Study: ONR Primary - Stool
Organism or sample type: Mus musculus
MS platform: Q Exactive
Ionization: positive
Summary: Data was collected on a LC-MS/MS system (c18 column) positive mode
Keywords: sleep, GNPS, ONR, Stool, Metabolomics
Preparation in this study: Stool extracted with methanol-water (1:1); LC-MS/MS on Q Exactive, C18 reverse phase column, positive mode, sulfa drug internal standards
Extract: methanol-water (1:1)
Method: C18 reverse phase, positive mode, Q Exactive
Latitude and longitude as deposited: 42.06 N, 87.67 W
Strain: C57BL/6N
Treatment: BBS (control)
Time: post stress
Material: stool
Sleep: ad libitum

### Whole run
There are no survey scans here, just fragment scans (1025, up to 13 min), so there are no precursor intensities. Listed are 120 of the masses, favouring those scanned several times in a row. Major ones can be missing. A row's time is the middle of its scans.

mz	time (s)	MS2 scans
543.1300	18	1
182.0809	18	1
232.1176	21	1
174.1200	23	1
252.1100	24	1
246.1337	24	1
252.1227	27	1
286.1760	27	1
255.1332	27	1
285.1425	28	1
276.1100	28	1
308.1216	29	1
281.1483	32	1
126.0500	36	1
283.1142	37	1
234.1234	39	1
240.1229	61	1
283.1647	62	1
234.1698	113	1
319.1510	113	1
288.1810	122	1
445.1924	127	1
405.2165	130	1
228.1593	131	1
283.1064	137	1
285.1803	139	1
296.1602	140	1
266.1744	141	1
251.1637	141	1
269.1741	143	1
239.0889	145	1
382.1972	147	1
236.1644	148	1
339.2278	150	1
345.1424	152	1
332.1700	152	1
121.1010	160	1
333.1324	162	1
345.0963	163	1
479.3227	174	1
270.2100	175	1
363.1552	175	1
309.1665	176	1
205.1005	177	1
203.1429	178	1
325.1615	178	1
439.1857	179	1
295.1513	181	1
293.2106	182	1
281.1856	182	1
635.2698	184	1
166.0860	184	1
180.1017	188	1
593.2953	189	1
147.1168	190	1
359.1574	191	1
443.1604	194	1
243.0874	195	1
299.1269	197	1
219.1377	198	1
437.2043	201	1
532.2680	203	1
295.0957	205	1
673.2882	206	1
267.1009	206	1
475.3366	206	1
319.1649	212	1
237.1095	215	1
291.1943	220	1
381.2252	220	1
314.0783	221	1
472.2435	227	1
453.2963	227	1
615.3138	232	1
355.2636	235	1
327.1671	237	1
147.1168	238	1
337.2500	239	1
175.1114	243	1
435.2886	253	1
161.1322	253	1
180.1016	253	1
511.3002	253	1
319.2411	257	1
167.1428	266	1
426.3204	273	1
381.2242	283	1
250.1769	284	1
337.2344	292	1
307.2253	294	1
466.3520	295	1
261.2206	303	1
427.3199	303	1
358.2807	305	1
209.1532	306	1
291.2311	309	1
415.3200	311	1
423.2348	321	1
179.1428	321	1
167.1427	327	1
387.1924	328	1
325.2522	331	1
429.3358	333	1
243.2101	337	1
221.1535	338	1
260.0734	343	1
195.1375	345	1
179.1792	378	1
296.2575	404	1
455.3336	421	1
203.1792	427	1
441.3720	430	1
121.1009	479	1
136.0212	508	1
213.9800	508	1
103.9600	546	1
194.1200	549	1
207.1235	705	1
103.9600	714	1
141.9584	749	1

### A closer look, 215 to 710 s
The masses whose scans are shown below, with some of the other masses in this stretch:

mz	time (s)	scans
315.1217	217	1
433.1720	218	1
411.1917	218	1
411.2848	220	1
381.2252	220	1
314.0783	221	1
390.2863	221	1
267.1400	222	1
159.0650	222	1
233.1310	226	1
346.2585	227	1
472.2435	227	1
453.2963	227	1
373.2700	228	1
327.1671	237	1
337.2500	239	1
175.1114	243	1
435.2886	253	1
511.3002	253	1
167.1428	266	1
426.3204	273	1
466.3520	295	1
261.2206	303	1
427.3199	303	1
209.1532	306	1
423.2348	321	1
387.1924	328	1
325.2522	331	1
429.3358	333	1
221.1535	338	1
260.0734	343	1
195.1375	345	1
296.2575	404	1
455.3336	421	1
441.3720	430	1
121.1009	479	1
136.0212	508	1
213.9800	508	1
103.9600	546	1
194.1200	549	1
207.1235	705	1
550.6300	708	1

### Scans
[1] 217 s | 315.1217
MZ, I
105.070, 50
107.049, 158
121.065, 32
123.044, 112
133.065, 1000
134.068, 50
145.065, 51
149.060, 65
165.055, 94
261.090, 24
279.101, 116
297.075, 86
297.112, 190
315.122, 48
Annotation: Likely formula C18H18O5 ([M+H]+, ion C18H19O5+). Estimated probability 0.99. Class: Furanoid lignans.
Chance of each structure for C18H18O5 [M+H]+: 5-Hydroxyenterolactone, O=C1OCC(Cc2cccc(O)c2)C1Cc1cc(O)cc(O)c1 26%; 4'-Hydroxyenterolactone, O=C1OCC(Cc2ccc(O)c(O)c2)C1Cc1cccc(O)c1 10%; 4-Hydroxyenterolactone, O=C1OCC(Cc2cccc(O)c2)C1Cc1ccc(O)c(O)c1 8%; 6'-Hydroxyenterolactone, O=C1OCC(Cc2cc(O)ccc2O)C1Cc1cccc(O)c1 4%; 6-Hydroxyenterolactone, O=C1OCC(Cc2cccc(O)c2)C1Cc1cc(O)ccc1O 4%; other 48%
Peak assignments: m/z 315.122 precursor; m/z 297.112 C18H17O4+ (H2O lost); m/z 279.101 C18H15O3+ (2 H2O lost); m/z 165.055 C9H9O3+; m/z 149.060 C9H9O2+; m/z 145.065 C10H9O+; m/z 133.065 C9H9O+; m/z 123.044 C7H7O2+; m/z 107.049 C7H7O+; m/z 105.070 C8H9+

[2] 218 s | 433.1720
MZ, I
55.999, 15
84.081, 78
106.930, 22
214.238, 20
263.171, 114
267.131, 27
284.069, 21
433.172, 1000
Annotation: Best ion formula, uncertain: C23H26N2NaO5+.

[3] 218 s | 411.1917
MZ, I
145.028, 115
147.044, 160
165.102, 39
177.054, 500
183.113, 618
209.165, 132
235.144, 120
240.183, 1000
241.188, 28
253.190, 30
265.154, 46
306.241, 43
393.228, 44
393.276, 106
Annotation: Likely formula C23H26N2O5 ([M+H]+, ion C23H27N2O5+). Estimated probability 0.96. Class: Cinnamic acids and derivatives.
Chance of each structure for C23H26N2O5 [M+H]+: COc1cc(C=CC(=O)NCCCCNC(=O)C=Cc2ccc(O)cc2)ccc1O 44%; Coumaroyl feruloylputrescine, COc1cc(C=CC(=O)N(CCCCN)C(=O)C=Cc2ccc(O)cc2)ccc1O 4%; other 52%
Peak assignments: m/z 265.154 C14H21N2O3+; m/z 235.144 C13H19N2O2+; m/z 209.165 C12H21N2O+; m/z 183.113 C9H15N2O2+; m/z 177.054 C10H9O3+; m/z 147.044 C9H7O2+; m/z 145.028 C9H5O2+

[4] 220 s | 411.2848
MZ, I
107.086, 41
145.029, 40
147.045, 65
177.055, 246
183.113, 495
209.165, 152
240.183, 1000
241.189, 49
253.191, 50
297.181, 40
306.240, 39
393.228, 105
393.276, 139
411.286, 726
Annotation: Best ion formula, uncertain: C22H39N2O5+. This scan alone may not settle the call. Estimated probability 0.70.
Peak assignments: m/z 411.286 precursor; m/z 253.191 C14H25N2O2+; m/z 209.165 C12H21N2O+; m/z 183.113 C9H15N2O2+; m/z 177.055 C10H9O3+; m/z 147.045 C9H7O2+; m/z 107.086 C8H11+

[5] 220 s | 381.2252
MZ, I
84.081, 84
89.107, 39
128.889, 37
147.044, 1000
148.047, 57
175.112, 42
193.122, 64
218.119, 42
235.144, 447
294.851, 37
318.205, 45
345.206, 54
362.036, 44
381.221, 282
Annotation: Best ion formula, uncertain: C21H33O6+. This scan alone may not settle the call. Estimated probability 0.84.
Peak assignments: m/z 345.206 C21H29O4+ (2 H2O lost); m/z 193.122 C12H17O2+; m/z 175.112 C12H15O+; m/z 147.044 C9H7O2+

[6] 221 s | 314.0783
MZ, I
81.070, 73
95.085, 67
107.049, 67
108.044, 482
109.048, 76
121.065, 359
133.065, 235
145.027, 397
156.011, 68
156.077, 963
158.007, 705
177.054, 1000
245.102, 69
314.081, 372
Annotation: Low-mass fragments fit 156.077 C6H10N3O2+, 121.065 C8H9O+, 108.044 C6H6NO+, 107.049 C7H7O+, 95.085 C7H11+, 81.070 C6H9+.

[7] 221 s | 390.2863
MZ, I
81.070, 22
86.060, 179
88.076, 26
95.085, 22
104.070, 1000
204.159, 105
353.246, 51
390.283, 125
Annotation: Low-mass fragments fit 104.070 C4H10NO2+, 86.060 C4H8NO+.

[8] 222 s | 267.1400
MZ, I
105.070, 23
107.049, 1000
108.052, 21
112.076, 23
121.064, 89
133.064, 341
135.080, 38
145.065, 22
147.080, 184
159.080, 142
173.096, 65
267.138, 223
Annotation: Best ion formula, uncertain: C18H19O2+. Estimated probability 0.80.
Chance of each structure for C18H22O4 [M+H-2H2O]+: Enterodiol, OCC(Cc1cccc(O)c1)C(CO)Cc1cccc(O)c1 20%; other 80%
Peak assignments: m/z 267.138 precursor; m/z 173.096 C12H13O+ (C6H6O lost); m/z 159.080 C11H11O+; m/z 147.080 C10H11O+; m/z 133.064 C9H9O+; m/z 121.064 C8H9O+; m/z 107.049 C7H7O+

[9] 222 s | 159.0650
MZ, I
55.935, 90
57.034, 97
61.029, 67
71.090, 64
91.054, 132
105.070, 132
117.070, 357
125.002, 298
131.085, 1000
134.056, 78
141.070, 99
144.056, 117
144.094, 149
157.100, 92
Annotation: Best ion formula, uncertain: C7H11O4+. This scan alone may not settle the call.

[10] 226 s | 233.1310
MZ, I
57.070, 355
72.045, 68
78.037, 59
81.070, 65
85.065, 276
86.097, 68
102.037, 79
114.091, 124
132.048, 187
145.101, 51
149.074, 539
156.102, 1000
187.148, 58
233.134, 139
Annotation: Likely formula C10H20N2O2S ([M+H]+, ion C10H21N2O2S+). Estimated probability 0.90. Class: Carboxylic acids and derivatives. This scan alone may not settle the call.
Chance of each structure for C10H20N2O2S [M+H]+: CCC(C)C(=O)NCCC(=O)NCCS (in silico) 12%; other 88%
Peak assignments: m/z 233.134 precursor; m/z 156.102 C8H14NO2+ (C2H7NS lost); m/z 149.074 C5H13N2OS+ (C5H8O lost); m/z 132.048 C5H10NOS+; m/z 114.091 C6H12NO+; m/z 102.037 C4H8NS+; m/z 86.097 C5H12N+; m/z 85.065 C5H9O+; m/z 81.070 C6H9+; m/z 78.037 C2H8NS+; m/z 72.045 C3H6NO+; m/z 57.070 C4H9+

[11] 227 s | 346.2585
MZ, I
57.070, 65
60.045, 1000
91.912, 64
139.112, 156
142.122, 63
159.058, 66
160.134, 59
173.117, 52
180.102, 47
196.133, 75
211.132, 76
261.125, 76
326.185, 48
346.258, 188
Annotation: Likely formula C18H35NO5 ([M+H]+, ion C18H36NO5+). This scan alone may not settle the call. Estimated probability 0.72.
Peak assignments: m/z 346.258 precursor; m/z 180.102 C10H14NO2+; m/z 173.117 C9H17O3+; m/z 160.134 C8H18NO2+; m/z 142.122 C8H16NO+; m/z 139.112 C9H15O+; m/z 60.045 C2H6NO+; m/z 57.070 C4H9+

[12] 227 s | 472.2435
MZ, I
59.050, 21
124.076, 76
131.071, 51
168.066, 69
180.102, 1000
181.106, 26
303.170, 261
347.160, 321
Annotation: Best ion formula, uncertain: C25H34N3O6+. This ion alone may not settle the call. Estimated probability 0.84.
Peak assignments: m/z 347.160 C18H23N2O5+; m/z 303.170 C17H23N2O3+; m/z 180.102 C10H14NO2+; m/z 168.066 C8H10NO3+; m/z 131.071 C6H11O3+; m/z 124.076 C7H10NO+

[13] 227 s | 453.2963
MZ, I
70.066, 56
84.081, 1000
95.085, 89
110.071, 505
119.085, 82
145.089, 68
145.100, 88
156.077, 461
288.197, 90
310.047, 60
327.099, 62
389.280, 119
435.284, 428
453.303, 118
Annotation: Neutral losses: CH2O2 + H2O to 389.280. Low-mass fragments fit 156.077 C6H10N3O2+, 145.100 C11H13+, 119.085 C9H11+, 110.071 C5H8N3+, 95.085 C7H11+, 84.081 C5H10N+, 70.066 C4H8N+. Possible markers: 110.071 (histidine immonium), 84.081 (lysine or pipecolate immonium). Tentative formulas, best first: C25H37N6O2+ 0.11.

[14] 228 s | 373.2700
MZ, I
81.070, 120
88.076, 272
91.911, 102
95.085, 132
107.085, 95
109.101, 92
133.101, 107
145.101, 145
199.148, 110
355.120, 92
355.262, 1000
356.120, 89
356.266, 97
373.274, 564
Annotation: Low-mass fragments fit 145.101 C11H13+, 133.101 C10H13+, 109.101 C8H13+, 107.085 C8H11+, 95.085 C7H11+, 88.076 C4H10NO+, 81.070 C6H9+.

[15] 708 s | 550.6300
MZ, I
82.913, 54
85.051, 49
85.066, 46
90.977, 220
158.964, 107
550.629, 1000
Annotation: Reads as inorganic or metal-containing ion. Estimated probability 0.65.

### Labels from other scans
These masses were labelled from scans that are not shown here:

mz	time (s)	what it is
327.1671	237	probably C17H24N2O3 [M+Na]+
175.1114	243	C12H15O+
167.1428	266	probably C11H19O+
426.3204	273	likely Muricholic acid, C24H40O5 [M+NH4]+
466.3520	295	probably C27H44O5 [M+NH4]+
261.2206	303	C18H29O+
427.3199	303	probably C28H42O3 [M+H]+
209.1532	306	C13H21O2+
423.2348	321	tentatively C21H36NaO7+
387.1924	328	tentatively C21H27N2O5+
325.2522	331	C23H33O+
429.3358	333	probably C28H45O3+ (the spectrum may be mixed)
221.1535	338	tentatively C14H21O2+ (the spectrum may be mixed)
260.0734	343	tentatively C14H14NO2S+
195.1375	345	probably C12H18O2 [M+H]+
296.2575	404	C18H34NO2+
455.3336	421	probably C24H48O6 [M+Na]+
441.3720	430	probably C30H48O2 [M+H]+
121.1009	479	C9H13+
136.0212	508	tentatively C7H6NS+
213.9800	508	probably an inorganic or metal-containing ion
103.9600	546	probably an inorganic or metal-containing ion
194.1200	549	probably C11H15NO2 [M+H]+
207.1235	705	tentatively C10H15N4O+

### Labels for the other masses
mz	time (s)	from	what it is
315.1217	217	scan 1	probably C18H18O5 [M+H]+
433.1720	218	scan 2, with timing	probably [M+Na]+ of the molecule that gives 411.1917 (C23H26N2O5)
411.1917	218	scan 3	probably C23H26N2O5 [M+H]+
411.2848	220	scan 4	tentatively C22H39N2O5+
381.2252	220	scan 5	tentatively C21H33O6+
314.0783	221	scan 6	unknown
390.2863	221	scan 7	unknown
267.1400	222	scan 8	tentatively C18H19O2+
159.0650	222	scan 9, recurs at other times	tentatively C7H11O4+ (perhaps background, or a peak's tail)
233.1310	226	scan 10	probably C10H20N2O2S [M+H]+
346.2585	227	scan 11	probably C18H35NO5 [M+H]+
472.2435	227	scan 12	tentatively C25H34N3O6+
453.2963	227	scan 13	unknown
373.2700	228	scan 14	unknown
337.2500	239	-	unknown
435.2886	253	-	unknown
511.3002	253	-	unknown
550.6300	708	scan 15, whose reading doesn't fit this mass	unknown

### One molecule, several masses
- At 218 s, 2 masses probably come from one molecule, C23H26N2O5: 411.1917 [M+H]+ and 433.1720 [M+Na]+.